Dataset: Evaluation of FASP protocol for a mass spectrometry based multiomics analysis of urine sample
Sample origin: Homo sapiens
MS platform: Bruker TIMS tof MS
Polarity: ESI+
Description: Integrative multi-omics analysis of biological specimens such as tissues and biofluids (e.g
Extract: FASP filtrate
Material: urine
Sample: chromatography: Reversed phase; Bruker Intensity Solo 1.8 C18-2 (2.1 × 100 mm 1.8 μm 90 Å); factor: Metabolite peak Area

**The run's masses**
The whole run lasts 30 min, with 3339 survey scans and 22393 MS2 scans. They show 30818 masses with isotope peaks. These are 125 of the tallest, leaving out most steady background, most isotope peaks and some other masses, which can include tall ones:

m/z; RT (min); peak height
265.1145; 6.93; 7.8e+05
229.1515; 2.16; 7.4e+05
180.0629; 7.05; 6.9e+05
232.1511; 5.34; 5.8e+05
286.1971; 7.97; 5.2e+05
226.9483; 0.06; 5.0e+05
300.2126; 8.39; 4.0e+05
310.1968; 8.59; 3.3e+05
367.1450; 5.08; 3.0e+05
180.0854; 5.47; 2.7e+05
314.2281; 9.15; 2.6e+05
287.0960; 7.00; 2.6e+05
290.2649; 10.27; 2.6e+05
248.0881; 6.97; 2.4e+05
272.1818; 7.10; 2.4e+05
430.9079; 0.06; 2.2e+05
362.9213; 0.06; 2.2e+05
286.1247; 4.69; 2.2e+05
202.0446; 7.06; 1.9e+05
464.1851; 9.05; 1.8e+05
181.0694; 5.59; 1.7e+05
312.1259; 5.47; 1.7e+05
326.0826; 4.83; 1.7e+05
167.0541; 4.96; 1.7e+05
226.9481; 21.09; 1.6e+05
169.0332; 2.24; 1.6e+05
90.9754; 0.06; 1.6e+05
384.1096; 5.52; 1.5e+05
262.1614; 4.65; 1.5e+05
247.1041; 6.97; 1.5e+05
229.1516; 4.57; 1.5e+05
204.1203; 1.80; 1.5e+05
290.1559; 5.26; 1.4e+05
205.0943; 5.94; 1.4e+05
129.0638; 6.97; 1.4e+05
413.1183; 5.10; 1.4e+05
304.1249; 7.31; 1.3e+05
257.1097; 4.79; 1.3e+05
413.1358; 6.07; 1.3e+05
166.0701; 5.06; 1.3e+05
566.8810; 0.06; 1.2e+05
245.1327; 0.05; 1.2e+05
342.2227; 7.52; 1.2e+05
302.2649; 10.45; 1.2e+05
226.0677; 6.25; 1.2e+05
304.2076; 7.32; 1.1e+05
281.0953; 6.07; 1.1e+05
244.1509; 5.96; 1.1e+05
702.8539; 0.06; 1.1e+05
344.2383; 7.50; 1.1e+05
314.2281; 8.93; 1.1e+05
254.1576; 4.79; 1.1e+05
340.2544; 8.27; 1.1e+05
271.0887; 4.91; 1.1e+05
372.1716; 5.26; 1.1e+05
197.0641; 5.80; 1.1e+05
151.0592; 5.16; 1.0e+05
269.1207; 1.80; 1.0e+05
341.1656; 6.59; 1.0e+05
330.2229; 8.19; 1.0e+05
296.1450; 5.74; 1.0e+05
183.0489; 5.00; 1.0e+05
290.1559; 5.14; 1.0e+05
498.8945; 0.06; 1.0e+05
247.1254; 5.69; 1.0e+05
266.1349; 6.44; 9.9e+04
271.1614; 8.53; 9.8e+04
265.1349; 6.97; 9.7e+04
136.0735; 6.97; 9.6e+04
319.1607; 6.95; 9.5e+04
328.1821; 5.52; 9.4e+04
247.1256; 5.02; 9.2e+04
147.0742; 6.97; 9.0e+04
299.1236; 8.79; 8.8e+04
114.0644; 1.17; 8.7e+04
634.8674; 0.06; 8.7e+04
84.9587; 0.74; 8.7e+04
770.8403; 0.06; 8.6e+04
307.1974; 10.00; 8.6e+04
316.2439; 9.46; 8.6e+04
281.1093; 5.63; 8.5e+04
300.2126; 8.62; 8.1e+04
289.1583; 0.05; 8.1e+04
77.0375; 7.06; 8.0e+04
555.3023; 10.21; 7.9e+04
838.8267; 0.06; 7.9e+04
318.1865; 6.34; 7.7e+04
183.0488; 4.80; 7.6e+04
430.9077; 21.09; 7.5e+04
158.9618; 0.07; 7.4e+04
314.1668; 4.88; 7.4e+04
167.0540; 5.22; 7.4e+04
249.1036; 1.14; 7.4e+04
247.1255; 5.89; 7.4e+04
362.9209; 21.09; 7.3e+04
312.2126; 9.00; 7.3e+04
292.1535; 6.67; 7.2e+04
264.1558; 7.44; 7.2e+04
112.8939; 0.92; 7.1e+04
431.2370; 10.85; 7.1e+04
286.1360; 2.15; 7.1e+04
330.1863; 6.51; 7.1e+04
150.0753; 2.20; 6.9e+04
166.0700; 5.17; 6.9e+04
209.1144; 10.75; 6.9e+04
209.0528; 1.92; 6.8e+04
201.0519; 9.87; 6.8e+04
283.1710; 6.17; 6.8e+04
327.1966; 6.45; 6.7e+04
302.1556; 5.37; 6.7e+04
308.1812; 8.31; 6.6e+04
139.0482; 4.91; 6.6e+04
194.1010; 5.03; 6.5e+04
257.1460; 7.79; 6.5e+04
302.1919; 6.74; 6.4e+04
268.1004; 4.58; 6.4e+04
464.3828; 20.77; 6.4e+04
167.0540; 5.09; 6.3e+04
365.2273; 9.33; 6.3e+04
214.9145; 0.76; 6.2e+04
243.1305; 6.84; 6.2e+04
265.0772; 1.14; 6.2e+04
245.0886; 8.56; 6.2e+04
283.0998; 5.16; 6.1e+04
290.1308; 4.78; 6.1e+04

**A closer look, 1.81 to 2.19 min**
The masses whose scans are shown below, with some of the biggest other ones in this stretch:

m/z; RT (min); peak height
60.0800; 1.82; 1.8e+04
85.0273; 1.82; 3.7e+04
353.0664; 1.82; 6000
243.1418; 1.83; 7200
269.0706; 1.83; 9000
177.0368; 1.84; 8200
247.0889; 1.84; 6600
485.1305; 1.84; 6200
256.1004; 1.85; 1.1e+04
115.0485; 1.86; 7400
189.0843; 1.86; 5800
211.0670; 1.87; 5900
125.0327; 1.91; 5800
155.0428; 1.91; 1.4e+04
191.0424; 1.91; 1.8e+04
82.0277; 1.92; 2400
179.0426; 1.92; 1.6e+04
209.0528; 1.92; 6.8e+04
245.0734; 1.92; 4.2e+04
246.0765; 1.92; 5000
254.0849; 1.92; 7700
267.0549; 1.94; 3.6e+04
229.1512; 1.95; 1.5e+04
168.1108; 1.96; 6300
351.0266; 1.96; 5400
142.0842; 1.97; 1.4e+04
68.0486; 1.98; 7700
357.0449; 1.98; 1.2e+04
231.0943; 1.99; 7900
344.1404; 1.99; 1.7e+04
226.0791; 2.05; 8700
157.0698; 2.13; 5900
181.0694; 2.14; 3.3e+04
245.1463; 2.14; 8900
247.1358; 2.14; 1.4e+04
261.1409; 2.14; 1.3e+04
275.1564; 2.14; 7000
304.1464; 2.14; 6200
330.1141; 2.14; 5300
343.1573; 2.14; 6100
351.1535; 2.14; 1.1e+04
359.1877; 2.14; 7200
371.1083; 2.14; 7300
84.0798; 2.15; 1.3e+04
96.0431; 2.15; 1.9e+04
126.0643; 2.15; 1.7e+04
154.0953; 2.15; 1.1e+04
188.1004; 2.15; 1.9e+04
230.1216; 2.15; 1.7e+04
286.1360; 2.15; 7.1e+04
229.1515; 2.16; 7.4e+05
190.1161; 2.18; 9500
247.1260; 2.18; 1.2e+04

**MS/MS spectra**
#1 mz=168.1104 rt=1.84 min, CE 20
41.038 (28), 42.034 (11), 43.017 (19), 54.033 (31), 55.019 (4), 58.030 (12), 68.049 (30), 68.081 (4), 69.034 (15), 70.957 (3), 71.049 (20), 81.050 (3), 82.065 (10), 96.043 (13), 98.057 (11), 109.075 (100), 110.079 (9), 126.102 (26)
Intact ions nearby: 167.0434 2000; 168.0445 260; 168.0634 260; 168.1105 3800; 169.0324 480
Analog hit: N-Acetylhistamine | CC(O)=NCCc1cnc[nH]1 | [M+H]+ | delta +14.0157 | +CH2. 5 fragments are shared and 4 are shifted. Formula C8H13N3O, [M+H]+. The formula is firmer than the structure.
Fragment ions:
- 41.038 C3H5+
- 42.034 C2H4N+
- 43.017 C2H3O+
- 54.033 C3H4N+
- 58.030 C2H4NO+
- 68.049 C4H6N+
- 82.065 C5H8N+ (C3H6N2O lost)
- 109.075 C6H9N2+ (C2H5NO lost)
- 126.102 C6H12N3+ (C2H2O lost)

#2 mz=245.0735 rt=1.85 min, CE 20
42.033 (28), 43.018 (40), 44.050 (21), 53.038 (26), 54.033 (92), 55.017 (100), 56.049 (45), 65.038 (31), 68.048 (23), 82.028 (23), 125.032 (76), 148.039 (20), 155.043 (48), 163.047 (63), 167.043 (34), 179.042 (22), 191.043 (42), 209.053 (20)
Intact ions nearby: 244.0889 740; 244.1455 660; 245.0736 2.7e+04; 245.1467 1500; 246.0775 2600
Likely formula C9H12N2O6 ([M+H]+, ion C9H13N2O6+). Estimated probability 0.99.
Possible structures for C9H12N2O6 [M+H]+ (probability):
- Pseudouridine, O=c1[nH]cc(C2OC(CO)C(O)C2O)c(=O)[nH]1, p=34%
- 5-(3,4,5-trihydroxyoxan-2-yl)-1H-pyrimidine-2,4-dione, O=c1[nH]cc(C2OCC(O)C(O)C2O)c(=O)[nH]1, p=7%
- O=C1C=NC(C2OC(CO)C(O)C2O)C(=O)N1, p=5%
- O=C1N=NC=C1C1OC(CO)C(O)C(O)C1O, p=4%
- O=c1cc(C2OC(CO)C(O)C2O)[nH]c(=O)[nH]1, p=3%
- not listed, p=47%
Fragment ions:
- 42.033 C2H4N+
- 43.018 C2H3O+
- 44.050 C2H6N+
- 53.038 C4H5+
- 54.033 C3H4N+
- 55.017 C3H3O+
- 56.049 C3H6N+
- 65.038 C5H5+
- 68.048 C4H6N+
- 82.028 C4H4NO+
- 125.032 C5H5N2O2+
- 148.039 C8H6NO2+
- 155.043 C6H7N2O3+ (C3H6O3 lost)
- 167.043 C7H7N2O3+ (C2H6O3 lost)
- 191.043 C9H7N2O3+ (3 H2O lost)
- 209.053 C9H9N2O4+ (2 H2O lost)

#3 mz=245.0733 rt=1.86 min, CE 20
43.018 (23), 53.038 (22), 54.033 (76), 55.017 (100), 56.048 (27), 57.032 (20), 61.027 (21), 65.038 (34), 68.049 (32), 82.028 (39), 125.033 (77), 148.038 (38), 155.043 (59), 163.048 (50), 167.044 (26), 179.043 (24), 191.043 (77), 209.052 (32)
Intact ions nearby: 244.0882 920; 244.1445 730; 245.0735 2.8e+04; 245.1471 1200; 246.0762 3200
Likely formula C9H12N2O6 ([M+H]+, ion C9H13N2O6+). Estimated probability 0.99.
Possible structures for C9H12N2O6 [M+H]+ (probability):
- Pseudouridine, O=c1[nH]cc(C2OC(CO)C(O)C2O)c(=O)[nH]1, p=35%
- 5-(3,4,5-trihydroxyoxan-2-yl)-1H-pyrimidine-2,4-dione, O=c1[nH]cc(C2OCC(O)C(O)C2O)c(=O)[nH]1, p=7%
- O=C1C=NC(C2OC(CO)C(O)C2O)C(=O)N1, p=5%
- O=C1N=NC=C1C1OC(CO)C(O)C(O)C1O, p=4%
- O=c1cc(C2OC(CO)C(O)C2O)[nH]c(=O)[nH]1, p=3%
- not listed, p=46%
Fragment ions:
- 43.018 C2H3O+
- 53.038 C4H5+
- 54.033 C3H4N+
- 55.017 C3H3O+
- 56.048 C3H6N+
- 57.032 C3H5O+
- 61.027 C2H5O2+
- 65.038 C5H5+
- 68.049 C4H6N+
- 82.028 C4H4NO+
- 125.033 C5H5N2O2+
- 148.038 C8H6NO2+
- 155.043 C6H7N2O3+ (C3H6O3 lost)
- 163.048 C8H7N2O2+
- 167.044 C7H7N2O3+ (C2H6O3 lost)
- 179.043 C8H7N2O3+
- 191.043 C9H7N2O3+ (3 H2O lost)
- 209.052 C9H9N2O4+ (2 H2O lost)

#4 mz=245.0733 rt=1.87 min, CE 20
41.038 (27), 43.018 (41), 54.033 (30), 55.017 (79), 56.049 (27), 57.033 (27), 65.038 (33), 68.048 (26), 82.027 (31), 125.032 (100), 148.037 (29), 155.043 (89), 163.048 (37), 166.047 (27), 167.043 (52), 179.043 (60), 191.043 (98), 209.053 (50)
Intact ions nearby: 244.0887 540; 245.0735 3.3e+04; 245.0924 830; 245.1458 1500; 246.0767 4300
Likely formula C9H12N2O6 ([M+H]+, ion C9H13N2O6+). Estimated probability 0.99.
Possible structures for C9H12N2O6 [M+H]+ (probability):
- Pseudouridine, O=c1[nH]cc(C2OC(CO)C(O)C2O)c(=O)[nH]1, p=35%
- 5-(3,4,5-trihydroxyoxan-2-yl)-1H-pyrimidine-2,4-dione, O=c1[nH]cc(C2OCC(O)C(O)C2O)c(=O)[nH]1, p=7%
- O=C1C=NC(C2OC(CO)C(O)C2O)C(=O)N1, p=5%
- O=C1N=NC=C1C1OC(CO)C(O)C(O)C1O, p=4%
- O=c1cc(C2OC(CO)C(O)C2O)[nH]c(=O)[nH]1, p=3%
- not listed, p=46%
Fragment ions:
- 41.038 C3H5+
- 43.018 C2H3O+
- 54.033 C3H4N+
- 55.017 C3H3O+
- 56.049 C3H6N+
- 57.033 C3H5O+
- 65.038 C5H5+
- 68.048 C4H6N+
- 82.027 C4H4NO+
- 125.032 C5H5N2O2+
- 148.037 C8H6NO2+
- 155.043 C6H7N2O3+ (C3H6O3 lost)
- 163.048 C8H7N2O2+
- 166.047 C8H8NO3+ (CH5NO3 lost)
- 167.043 C7H7N2O3+ (C2H6O3 lost)
- 179.043 C8H7N2O3+
- 191.043 C9H7N2O3+ (3 H2O lost)
- 209.053 C9H9N2O4+ (2 H2O lost)

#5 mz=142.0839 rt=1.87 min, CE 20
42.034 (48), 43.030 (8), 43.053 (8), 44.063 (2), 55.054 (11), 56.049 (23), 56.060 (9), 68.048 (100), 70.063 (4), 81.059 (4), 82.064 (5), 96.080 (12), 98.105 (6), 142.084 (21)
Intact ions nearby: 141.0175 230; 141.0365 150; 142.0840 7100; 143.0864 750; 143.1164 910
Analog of 1-(dimethylamino)cyclopropanecarboxylic acid (CN(C)C1(C(=O)O)CC1); mass difference +12.0000, +C. 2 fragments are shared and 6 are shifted. Ion C7H12NO2+, neutral C7H11NO2. The formula is firmer than the structure.
Fragment ions:
- 42.034 C2H4N+
- 55.054 C4H7+ (C3H5NO2 lost)
- 56.049 C3H6N+ (C4H6O2 lost)
- 68.048 C4H6N+ (C3H6O2 lost)
- 82.064 C5H8N+ (C2H4O2 lost)
- 96.080 C6H10N+ (CH2O2 lost)
- 142.084 C7H12NO2+ precursor

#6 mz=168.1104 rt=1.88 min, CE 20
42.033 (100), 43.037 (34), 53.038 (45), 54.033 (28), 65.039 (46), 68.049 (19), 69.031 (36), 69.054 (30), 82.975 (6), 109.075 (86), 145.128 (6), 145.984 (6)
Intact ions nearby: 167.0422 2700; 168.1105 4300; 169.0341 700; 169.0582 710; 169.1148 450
Composition C8H14N3O+; not identified further. This scan alone may not settle the call. Estimated probability 0.90.
Possible structures for C8H13N3O [M+H]+ (probability):
- N-[3-(1H-imidazol-5-yl)propyl]acetamide, CC(=O)NCCCc1c[nH]cn1 (in silico), p=9%
- N-[2-(1-methylimidazol-4-yl)ethyl]acetamide, CC(=O)NCCc1cn(C)cn1, p=4%
- not listed, p=87%
Fragment ions:
- 42.033 C2H4N+
- 53.038 C4H5+
- 54.033 C3H4N+
- 65.039 C5H5+
- 68.049 C4H6N+
- 109.075 C6H9N2+ (C2H5NO lost)

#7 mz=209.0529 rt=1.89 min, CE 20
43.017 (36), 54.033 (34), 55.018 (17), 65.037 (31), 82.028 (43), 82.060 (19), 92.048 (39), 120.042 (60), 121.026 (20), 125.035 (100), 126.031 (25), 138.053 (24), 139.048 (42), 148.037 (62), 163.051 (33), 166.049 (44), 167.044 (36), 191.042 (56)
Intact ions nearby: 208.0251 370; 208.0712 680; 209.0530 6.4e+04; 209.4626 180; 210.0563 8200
Elutes with scan 2, and together they fit one molecule, C9H12N2O6, as [M+H]+ there and [M+H-2H2O]+ here. The ion is then C9H9N2O4+.
Fragment ions:
- 43.017 C2H3O+
- 54.033 C3H4N+
- 55.018 C3H3O+
- 65.037 C5H5+
- 82.028 C4H4NO+
- 92.048 C6H6N+
- 120.042 C7H6NO+ (C2H3NO3 lost)
- 121.026 C7H5O2+ (C2H4N2O2 lost)
- 125.035 C5H5N2O2+ (C4H4O2 lost)
- 138.053 C7H8NO2+ (C2HNO2 lost)
- 139.048 C6H7N2O2+ (C3H2O2 lost)
- 148.037 C8H6NO2+ (CH3NO2 lost)
- 163.051 C8H7N2O2+ (CH2O2 lost)
- 166.049 C8H8NO3+ (HNCO lost)
- 167.044 C7H7N2O3+ (C2H2O lost)
- 191.042 C9H7N2O3+ (H2O lost)

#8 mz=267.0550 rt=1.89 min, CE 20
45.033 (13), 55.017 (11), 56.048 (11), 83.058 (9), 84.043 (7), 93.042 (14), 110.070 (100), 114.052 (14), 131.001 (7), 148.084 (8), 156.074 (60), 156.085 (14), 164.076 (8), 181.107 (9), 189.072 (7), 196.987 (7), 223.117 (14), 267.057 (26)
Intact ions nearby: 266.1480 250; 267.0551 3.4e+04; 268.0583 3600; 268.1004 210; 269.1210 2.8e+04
Comes out with scan 2, and together they fit one molecule, C9H12N2O6, as [M+H]+ there and [M+Na]+ here. That would make the ion C9H12N2NaO6+.

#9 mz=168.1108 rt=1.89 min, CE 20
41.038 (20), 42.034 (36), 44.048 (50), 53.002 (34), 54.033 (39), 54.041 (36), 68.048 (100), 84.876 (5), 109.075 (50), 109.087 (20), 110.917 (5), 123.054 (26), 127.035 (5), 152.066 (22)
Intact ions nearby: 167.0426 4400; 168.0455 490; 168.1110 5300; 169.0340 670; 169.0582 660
Composition C8H14N3O+; not identified further. This scan alone may not settle the call. Estimated probability 0.91.
Possible structures for C8H13N3O [M+H]+ (probability):
- N-[3-(1H-imidazol-5-yl)propyl]acetamide, CC(=O)NCCCc1c[nH]cn1 (in silico), p=9%
- N-[2-(1-methylimidazol-4-yl)ethyl]acetamide, CC(=O)NCCc1cn(C)cn1, p=4%
- not listed, p=87%
Fragment ions:
- 41.038 C3H5+
- 42.034 C2H4N+
- 44.048 C2H6N+
- 53.002 C3HO+
- 54.033 C3H4N+
- 68.048 C4H6N+
- 109.075 C6H9N2+ (C2H5NO lost)
- 123.054 C6H7N2O+ (C2H7N lost)

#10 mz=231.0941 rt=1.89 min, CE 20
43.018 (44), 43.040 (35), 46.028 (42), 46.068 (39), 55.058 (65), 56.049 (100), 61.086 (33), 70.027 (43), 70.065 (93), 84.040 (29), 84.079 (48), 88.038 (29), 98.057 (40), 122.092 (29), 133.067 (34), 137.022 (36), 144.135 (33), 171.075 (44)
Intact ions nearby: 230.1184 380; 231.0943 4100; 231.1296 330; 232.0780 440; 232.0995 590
Neutral losses: C2H4O2 to 171.075. By mass alone: 88.038 C3H6NO2+, 84.079 C5H10N+, 70.065 C4H8N+, 70.027 C3H4NO+, 56.049 C3H6N+, 43.018 C2H3O+. No formula scored well. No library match.

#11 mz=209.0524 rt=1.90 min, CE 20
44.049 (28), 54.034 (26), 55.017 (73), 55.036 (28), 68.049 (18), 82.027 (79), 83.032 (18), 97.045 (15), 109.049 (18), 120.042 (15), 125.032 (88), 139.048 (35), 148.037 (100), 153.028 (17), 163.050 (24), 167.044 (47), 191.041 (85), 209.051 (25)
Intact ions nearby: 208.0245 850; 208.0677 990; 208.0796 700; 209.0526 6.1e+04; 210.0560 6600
Appears at about the same time as scan 2, and together they fit one molecule, C9H12N2O6, as [M+H]+ there and [M+H-2H2O]+ here. So this ion is probably C9H9N2O4+.
Fragment ions:
- 54.034 C3H4N+
- 55.017 C3H3O+
- 68.049 C4H6N+
- 82.027 C4H4NO+
- 120.042 C7H6NO+ (C2H3NO3 lost)
- 125.032 C5H5N2O2+ (C4H4O2 lost)
- 139.048 C6H7N2O2+ (C3H2O2 lost)
- 148.037 C8H6NO2+ (CH3NO2 lost)
- 153.028 C6H5N2O3+ (C3H4O lost)
- 163.050 C8H7N2O2+ (CH2O2 lost)
- 167.044 C7H7N2O3+ (C2H2O lost)

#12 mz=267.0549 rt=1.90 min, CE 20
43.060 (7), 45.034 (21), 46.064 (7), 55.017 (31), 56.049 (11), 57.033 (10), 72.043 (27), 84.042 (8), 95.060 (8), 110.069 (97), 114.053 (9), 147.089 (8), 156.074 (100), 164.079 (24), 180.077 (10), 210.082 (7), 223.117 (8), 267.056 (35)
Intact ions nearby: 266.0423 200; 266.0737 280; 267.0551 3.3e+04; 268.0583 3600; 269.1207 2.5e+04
Appears at about the same time as scan 2, and the two masses fit one molecule, C9H12N2O6, as [M+H]+ there and [M+Na]+ here. So this ion is probably C9H12N2NaO6+.

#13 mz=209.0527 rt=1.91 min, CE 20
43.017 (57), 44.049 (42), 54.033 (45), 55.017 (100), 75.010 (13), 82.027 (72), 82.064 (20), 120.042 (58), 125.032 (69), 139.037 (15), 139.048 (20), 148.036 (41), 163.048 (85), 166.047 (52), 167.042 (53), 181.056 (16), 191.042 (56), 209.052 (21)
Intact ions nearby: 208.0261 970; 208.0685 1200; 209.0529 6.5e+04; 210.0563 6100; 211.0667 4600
Appears at about the same time as scan 2, and the two masses fit one molecule, C9H12N2O6, as [M+H]+ there and [M+H-2H2O]+ here. That would make the ion C9H9N2O4+.
Fragment ions:
- 43.017 C2H3O+
- 54.033 C3H4N+
- 55.017 C3H3O+
- 82.027 C4H4NO+
- 120.042 C7H6NO+ (C2H3NO3 lost)
- 125.032 C5H5N2O2+ (C4H4O2 lost)
- 139.037 C7H7O3+ (C2H2N2O lost)
- 139.048 C6H7N2O2+ (C3H2O2 lost)
- 163.048 C8H7N2O2+ (CH2O2 lost)
- 166.047 C8H8NO3+ (HNCO lost)
- 209.052 C9H9N2O4+ precursor

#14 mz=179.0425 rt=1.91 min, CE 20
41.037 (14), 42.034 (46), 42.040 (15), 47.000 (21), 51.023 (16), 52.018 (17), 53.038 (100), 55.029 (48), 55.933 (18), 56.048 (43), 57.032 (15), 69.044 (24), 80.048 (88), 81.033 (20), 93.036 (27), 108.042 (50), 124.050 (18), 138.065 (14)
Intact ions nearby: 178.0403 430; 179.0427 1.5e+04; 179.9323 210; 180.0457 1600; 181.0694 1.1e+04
Comes out with scan 2, whose fragments include this mass, so it may be a piece broken off in the ion source. Without that clue: Best ion formula, uncertain: C8H7N2O3+. This scan alone may not settle the call. Estimated probability 0.75.
Fragment ions:
- 42.034 C2H4N+
- 51.023 C4H3+
- 52.018 C3H2N+
- 53.038 C4H5+
- 55.029 C2H3N2+
- 80.048 C5H6N+ (C3HNO3 lost)
- 81.033 C5H5O+ (C3H2N2O2 lost)
- 108.042 C6H6NO+ (C2HNO2 lost)

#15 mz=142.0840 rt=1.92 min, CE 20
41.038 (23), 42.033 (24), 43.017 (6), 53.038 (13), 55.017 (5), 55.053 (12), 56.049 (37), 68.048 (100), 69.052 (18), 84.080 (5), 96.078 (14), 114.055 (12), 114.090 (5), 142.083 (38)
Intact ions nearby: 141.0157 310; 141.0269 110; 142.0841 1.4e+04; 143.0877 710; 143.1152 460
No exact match. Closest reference: 1-(dimethylamino)cyclopropanecarboxylic acid, CN(C)C1(C(=O)O)CC1 ([M+H]+ 130.0863), shifted by +12.0000 (+C). (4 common, 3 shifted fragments) So [M+H]+ of C7H11NO2. Treat the relationship as a lead only.
Fragment ions:
- 41.038 C3H5+
- 42.033 C2H4N+
- 53.038 C4H5+ (C3H7NO2 lost)
- 55.053 C4H7+ (C3H5NO2 lost)
- 56.049 C3H6N+ (C4H6O2 lost)
- 68.048 C4H6N+ (C3H6O2 lost)
- 84.080 C5H10N+ (C2H2O2 lost)
- 96.078 C6H10N+ (CH2O2 lost)

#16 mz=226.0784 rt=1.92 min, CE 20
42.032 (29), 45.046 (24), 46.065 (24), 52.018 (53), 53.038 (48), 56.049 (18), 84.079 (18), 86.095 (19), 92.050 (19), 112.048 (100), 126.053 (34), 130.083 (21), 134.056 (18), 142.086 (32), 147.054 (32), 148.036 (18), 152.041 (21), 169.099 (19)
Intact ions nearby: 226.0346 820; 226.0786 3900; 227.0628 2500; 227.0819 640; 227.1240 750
Composition C9H12N3O4+; not identified further. This scan alone may not settle the call. Estimated probability 0.94.
Possible structures for C9H11N3O4 [M+H]+ (probability):
- N=c1ccn2c(n1)OC1C(CO)OC2C1O, p=8%
- N=c1ccn2c(n1)OCC1C(O)C(O)OC12, p=7%
- not listed, p=85%
Fragment ions:
- 42.032 C2H4N+
- 46.065 C2H8N+
- 52.018 C3H2N+
- 53.038 C4H5+
- 56.049 C3H6N+
- 84.079 C5H10N+
- 92.050 C6H6N+
- 126.053 C6H8NO2+
- 134.056 C3H8N3O3+ (C6H4O lost)
- 142.086 C7H12NO2+ (C2N2O2 lost)
- 147.054 C8H7N2O+ (CH5NO3 lost)
- 148.036 C3H6N3O4+ (C6H6 lost)

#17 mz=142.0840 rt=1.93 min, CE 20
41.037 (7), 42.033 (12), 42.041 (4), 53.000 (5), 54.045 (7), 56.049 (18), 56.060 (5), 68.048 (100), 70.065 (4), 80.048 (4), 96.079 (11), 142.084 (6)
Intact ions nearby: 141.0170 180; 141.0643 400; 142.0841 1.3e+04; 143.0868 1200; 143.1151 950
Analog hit: 1-(dimethylamino)cyclopropanecarboxylic acid | CN(C)C1(C(=O)O)CC1 | [M+H]+ | delta +12.0000 | +C. 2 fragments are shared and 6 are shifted. Likely C7H11NO2, observed as [M+H]+. The link is tentative.
Fragment ions:
- 41.037 C3H5+
- 42.033 C2H4N+
- 56.049 C3H6N+ (C4H6O2 lost)
- 68.048 C4H6N+ (C3H6O2 lost)
- 70.065 C4H8N+ (C3H4O2 lost)
- 80.048 C5H6N+ (C2H6O2 lost)
- 96.079 C6H10N+ (CH2O2 lost)
- 142.084 C7H12NO2+ precursor

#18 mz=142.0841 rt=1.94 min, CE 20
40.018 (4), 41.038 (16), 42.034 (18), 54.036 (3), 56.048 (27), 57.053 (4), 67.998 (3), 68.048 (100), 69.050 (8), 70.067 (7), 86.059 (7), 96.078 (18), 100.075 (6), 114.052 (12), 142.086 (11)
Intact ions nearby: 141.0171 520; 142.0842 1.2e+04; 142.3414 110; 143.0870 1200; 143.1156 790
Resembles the [M+H]+ spectrum of 1-(dimethylamino)cyclopropanecarboxylic acid (CN(C)C1(C(=O)O)CC1, m/z 130.0863); the precursor differs by +C. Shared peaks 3, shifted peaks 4. That gives C7H11NO2 ([M+H]+). The formula is firmer than the structure.
Fragment ions:
- 41.038 C3H5+
- 42.034 C2H4N+
- 56.048 C3H6N+ (C4H6O2 lost)
- 68.048 C4H6N+ (C3H6O2 lost)
- 70.067 C4H8N+ (C3H4O2 lost)
- 142.086 C7H12NO2+ precursor

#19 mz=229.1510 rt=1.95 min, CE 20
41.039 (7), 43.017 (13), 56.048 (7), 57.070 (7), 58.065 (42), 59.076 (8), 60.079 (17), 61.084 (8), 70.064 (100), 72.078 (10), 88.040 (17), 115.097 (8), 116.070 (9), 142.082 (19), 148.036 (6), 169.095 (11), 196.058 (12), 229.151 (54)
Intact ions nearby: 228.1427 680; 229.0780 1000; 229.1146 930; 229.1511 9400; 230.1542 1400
Composition C11H21N2O3+; not identified further. Estimated probability 0.98.
Possible structures for C11H20N2O3 [M]+ (probability):
- Tmap, CC(C(=O)N1CCCC1C(=O)[O-])[N+](C)(C)C, p=10%
- not listed, p=90%
Fragment ions:
- 41.039 C3H5+
- 43.017 C2H3O+
- 56.048 C3H6N+
- 57.070 C4H9+
- 58.065 C3H8N+
- 60.079 C3H10N+
- 70.064 C4H8N+
- 88.040 C3H6NO2+
- 116.070 C5H10NO2+
- 169.095 C8H13N2O2+ (C3H8O lost)
- 229.151 C11H21N2O3+ precursor

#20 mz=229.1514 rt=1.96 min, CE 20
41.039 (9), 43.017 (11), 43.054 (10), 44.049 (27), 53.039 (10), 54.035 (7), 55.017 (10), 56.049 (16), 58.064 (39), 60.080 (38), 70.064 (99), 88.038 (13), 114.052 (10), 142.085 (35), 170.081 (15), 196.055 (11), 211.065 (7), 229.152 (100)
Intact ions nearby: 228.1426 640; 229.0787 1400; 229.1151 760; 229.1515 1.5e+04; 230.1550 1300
Composition C11H21N2O3+; not identified further. Estimated probability 0.98.
Possible structures for C11H20N2O3 [M]+ (probability):
- Tmap, CC(C(=O)N1CCCC1C(=O)[O-])[N+](C)(C)C, p=10%
- not listed, p=90%
Fragment ions:
- 41.039 C3H5+
- 43.017 C2H3O+
- 43.054 C3H7+
- 44.049 C2H6N+
- 53.039 C4H5+
- 54.035 C3H4N+
- 55.017 C3H3O+
- 56.049 C3H6N+
- 58.064 C3H8N+
- 60.080 C3H10N+
- 70.064 C4H8N+
- 88.038 C3H6NO2+
- 142.085 C7H12NO2+ (C4H9NO lost)
- 170.081 C8H12NO3+ (C3H9N lost)
- 229.152 C11H21N2O3+ precursor

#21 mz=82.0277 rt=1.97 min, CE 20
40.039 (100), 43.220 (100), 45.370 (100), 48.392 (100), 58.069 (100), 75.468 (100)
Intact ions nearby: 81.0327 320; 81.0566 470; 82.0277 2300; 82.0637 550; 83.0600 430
Appears at about the same time as scan 2, which has this ion among its fragments, so it may be a piece broken off in the ion source. Going by this scan only: Best ion formula, uncertain: C4H4NO+. May be an in-source fragment. Much of the strong signal is not assigned to this ion.

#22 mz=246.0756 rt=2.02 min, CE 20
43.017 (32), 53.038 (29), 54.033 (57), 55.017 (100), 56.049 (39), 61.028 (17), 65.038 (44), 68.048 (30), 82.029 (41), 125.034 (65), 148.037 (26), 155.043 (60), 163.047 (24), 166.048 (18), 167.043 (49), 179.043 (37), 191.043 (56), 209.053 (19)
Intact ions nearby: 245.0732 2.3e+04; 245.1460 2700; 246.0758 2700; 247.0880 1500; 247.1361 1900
By mass alone: 61.028 C2H5O2+, 56.049 C3H6N+, 55.017 C3H3O+, 54.033 C3H4N+, 43.017 C2H3O+. No formula scored well. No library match.

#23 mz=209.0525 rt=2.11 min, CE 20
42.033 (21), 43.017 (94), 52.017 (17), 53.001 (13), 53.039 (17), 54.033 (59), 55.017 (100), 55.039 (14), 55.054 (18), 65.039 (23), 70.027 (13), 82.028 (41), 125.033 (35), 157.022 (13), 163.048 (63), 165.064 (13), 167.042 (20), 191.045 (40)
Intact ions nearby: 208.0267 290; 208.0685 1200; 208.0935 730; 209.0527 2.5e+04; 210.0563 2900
This mass peaks at the same time as that of scan 2, and together they fit one molecule, C9H12N2O6, as [M+H]+ there and [M+H-2H2O]+ here. So this ion is probably C9H9N2O4+.
Fragment ions:
- 42.033 C2H4N+
- 43.017 C2H3O+
- 52.017 C3H2N+
- 53.001 C3HO+
- 53.039 C4H5+
- 54.033 C3H4N+
- 55.017 C3H3O+
- 65.039 C5H5+
- 70.027 C3H4NO+
- 82.028 C4H4NO+
- 125.033 C5H5N2O2+ (C4H4O2 lost)
- 157.022 C5H5N2O4+ (C4H4 lost)
- 163.048 C8H7N2O2+ (CH2O2 lost)
- 165.064 C8H9N2O2+ (CO2 lost)
- 191.045 C9H7N2O3+ (H2O lost)

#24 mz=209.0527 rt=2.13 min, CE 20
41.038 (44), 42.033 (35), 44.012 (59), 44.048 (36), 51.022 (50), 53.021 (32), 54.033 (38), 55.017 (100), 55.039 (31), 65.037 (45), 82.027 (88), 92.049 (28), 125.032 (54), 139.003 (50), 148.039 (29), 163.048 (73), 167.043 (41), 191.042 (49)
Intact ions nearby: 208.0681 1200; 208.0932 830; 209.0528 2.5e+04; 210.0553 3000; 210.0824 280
This mass peaks at the same time as that of scan 2, and together they fit one molecule, C9H12N2O6, as [M+H]+ there and [M+H-2H2O]+ here. The ion is then C9H9N2O4+.
Fragment ions:
- 41.038 C3H5+
- 42.033 C2H4N+
- 44.012 CH2NO+
- 51.022 C4H3+
- 54.033 C3H4N+
- 55.017 C3H3O+
- 65.037 C5H5+
- 82.027 C4H4NO+
- 92.049 C6H6N+
- 125.032 C5H5N2O2+ (C4H4O2 lost)
- 148.039 C8H6NO2+ (CH3NO2 lost)
- 163.048 C8H7N2O2+ (CH2O2 lost)
- 167.043 C7H7N2O3+ (C2H2O lost)
- 191.042 C9H7N2O3+ (H2O lost)

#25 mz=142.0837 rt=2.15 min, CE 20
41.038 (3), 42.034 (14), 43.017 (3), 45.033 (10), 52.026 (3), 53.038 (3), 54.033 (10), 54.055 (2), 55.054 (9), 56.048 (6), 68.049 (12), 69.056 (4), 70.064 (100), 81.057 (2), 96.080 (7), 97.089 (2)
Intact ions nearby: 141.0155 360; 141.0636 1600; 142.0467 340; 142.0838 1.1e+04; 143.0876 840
Composition C7H12NO2+; not identified further. Estimated probability 0.99.
Possible structures for C7H12NO2 [M]+ (probability):
- 1-ethylidenepyrrolidin-1-ium-2-carboxylic acid, CC=[N+]1CCCC1C(=O)O, p=19%
- CC(C(=O)O)[N+]1=CCCC1 (in silico), p=15%
- not listed, p=66%
Fragment ions:
- 42.034 C2H4N+
- 45.033 C2H5O+ (C5H7NO lost)
- 54.033 C3H4N+ (C4H8O2 lost)
- 55.054 C4H7+ (C3H5NO2 lost)
- 56.048 C3H6N+ (C4H6O2 lost)
- 68.049 C4H6N+ (C3H6O2 lost)
- 70.064 C4H8N+ (C3H4O2 lost)
- 96.080 C6H10N+ (CH2O2 lost)

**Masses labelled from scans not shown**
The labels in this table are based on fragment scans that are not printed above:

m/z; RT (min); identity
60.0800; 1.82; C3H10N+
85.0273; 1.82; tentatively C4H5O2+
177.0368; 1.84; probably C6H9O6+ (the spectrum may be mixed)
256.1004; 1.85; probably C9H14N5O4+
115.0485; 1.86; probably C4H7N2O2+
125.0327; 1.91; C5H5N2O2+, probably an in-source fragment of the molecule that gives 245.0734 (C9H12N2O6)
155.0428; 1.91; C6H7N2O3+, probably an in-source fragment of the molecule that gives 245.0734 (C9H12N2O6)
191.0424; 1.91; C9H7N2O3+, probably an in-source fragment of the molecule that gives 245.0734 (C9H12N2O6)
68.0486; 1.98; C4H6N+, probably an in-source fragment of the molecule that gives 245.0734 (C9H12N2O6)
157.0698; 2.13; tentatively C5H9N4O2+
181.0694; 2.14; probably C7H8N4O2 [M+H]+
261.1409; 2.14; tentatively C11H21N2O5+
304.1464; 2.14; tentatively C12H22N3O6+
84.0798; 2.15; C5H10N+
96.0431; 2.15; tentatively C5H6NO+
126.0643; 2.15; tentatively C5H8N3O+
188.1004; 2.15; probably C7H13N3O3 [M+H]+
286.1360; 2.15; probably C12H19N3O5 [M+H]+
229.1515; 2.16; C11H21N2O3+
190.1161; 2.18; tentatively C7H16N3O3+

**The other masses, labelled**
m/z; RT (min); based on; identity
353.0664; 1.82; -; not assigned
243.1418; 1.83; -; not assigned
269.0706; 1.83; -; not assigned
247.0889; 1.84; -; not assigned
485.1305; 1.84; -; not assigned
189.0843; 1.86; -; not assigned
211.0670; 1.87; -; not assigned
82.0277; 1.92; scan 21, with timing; C4H4NO+, probably an in-source fragment of the molecule that gives 245.0734 (C9H12N2O6)
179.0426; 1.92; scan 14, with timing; C8H7N2O3+, probably an in-source fragment of the molecule that gives 245.0734 (C9H12N2O6)
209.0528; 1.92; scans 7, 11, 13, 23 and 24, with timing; probably [M+H-2H2O]+ of the molecule that gives 245.0734 (C9H12N2O6)
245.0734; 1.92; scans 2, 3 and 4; probably C9H12N2O6 [M+H]+
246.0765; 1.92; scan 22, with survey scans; probably an isotope peak of 245.0734
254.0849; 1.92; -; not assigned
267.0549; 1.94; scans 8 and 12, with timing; probably [M+Na]+ of the molecule that gives 245.0734 (C9H12N2O6)
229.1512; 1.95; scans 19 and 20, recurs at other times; C11H21N2O3+ (perhaps background, or a peak's tail)
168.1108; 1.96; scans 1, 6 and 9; probably C8H13N3O [M+H]+
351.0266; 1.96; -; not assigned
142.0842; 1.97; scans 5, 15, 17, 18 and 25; probably C7H11NO2 [M+H]+
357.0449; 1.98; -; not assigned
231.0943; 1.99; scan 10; not assigned
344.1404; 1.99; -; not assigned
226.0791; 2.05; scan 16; probably C9H12N3O4+
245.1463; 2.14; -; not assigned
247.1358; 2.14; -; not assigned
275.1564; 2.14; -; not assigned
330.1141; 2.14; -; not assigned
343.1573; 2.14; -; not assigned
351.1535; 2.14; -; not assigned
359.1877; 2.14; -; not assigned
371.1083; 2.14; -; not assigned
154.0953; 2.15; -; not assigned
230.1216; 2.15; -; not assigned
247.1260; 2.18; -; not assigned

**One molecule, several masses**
- At 1.92 min, 9 masses probably come from one molecule, C9H12N2O6: 245.0734 [M+H]+, 267.0549 [M+Na]+, 209.0528 [M+H-2H2O]+, 68.0486 fragment, 82.0277 fragment, 125.0327 fragment, 155.0428 fragment, 179.0426 fragment and 191.0424 fragment.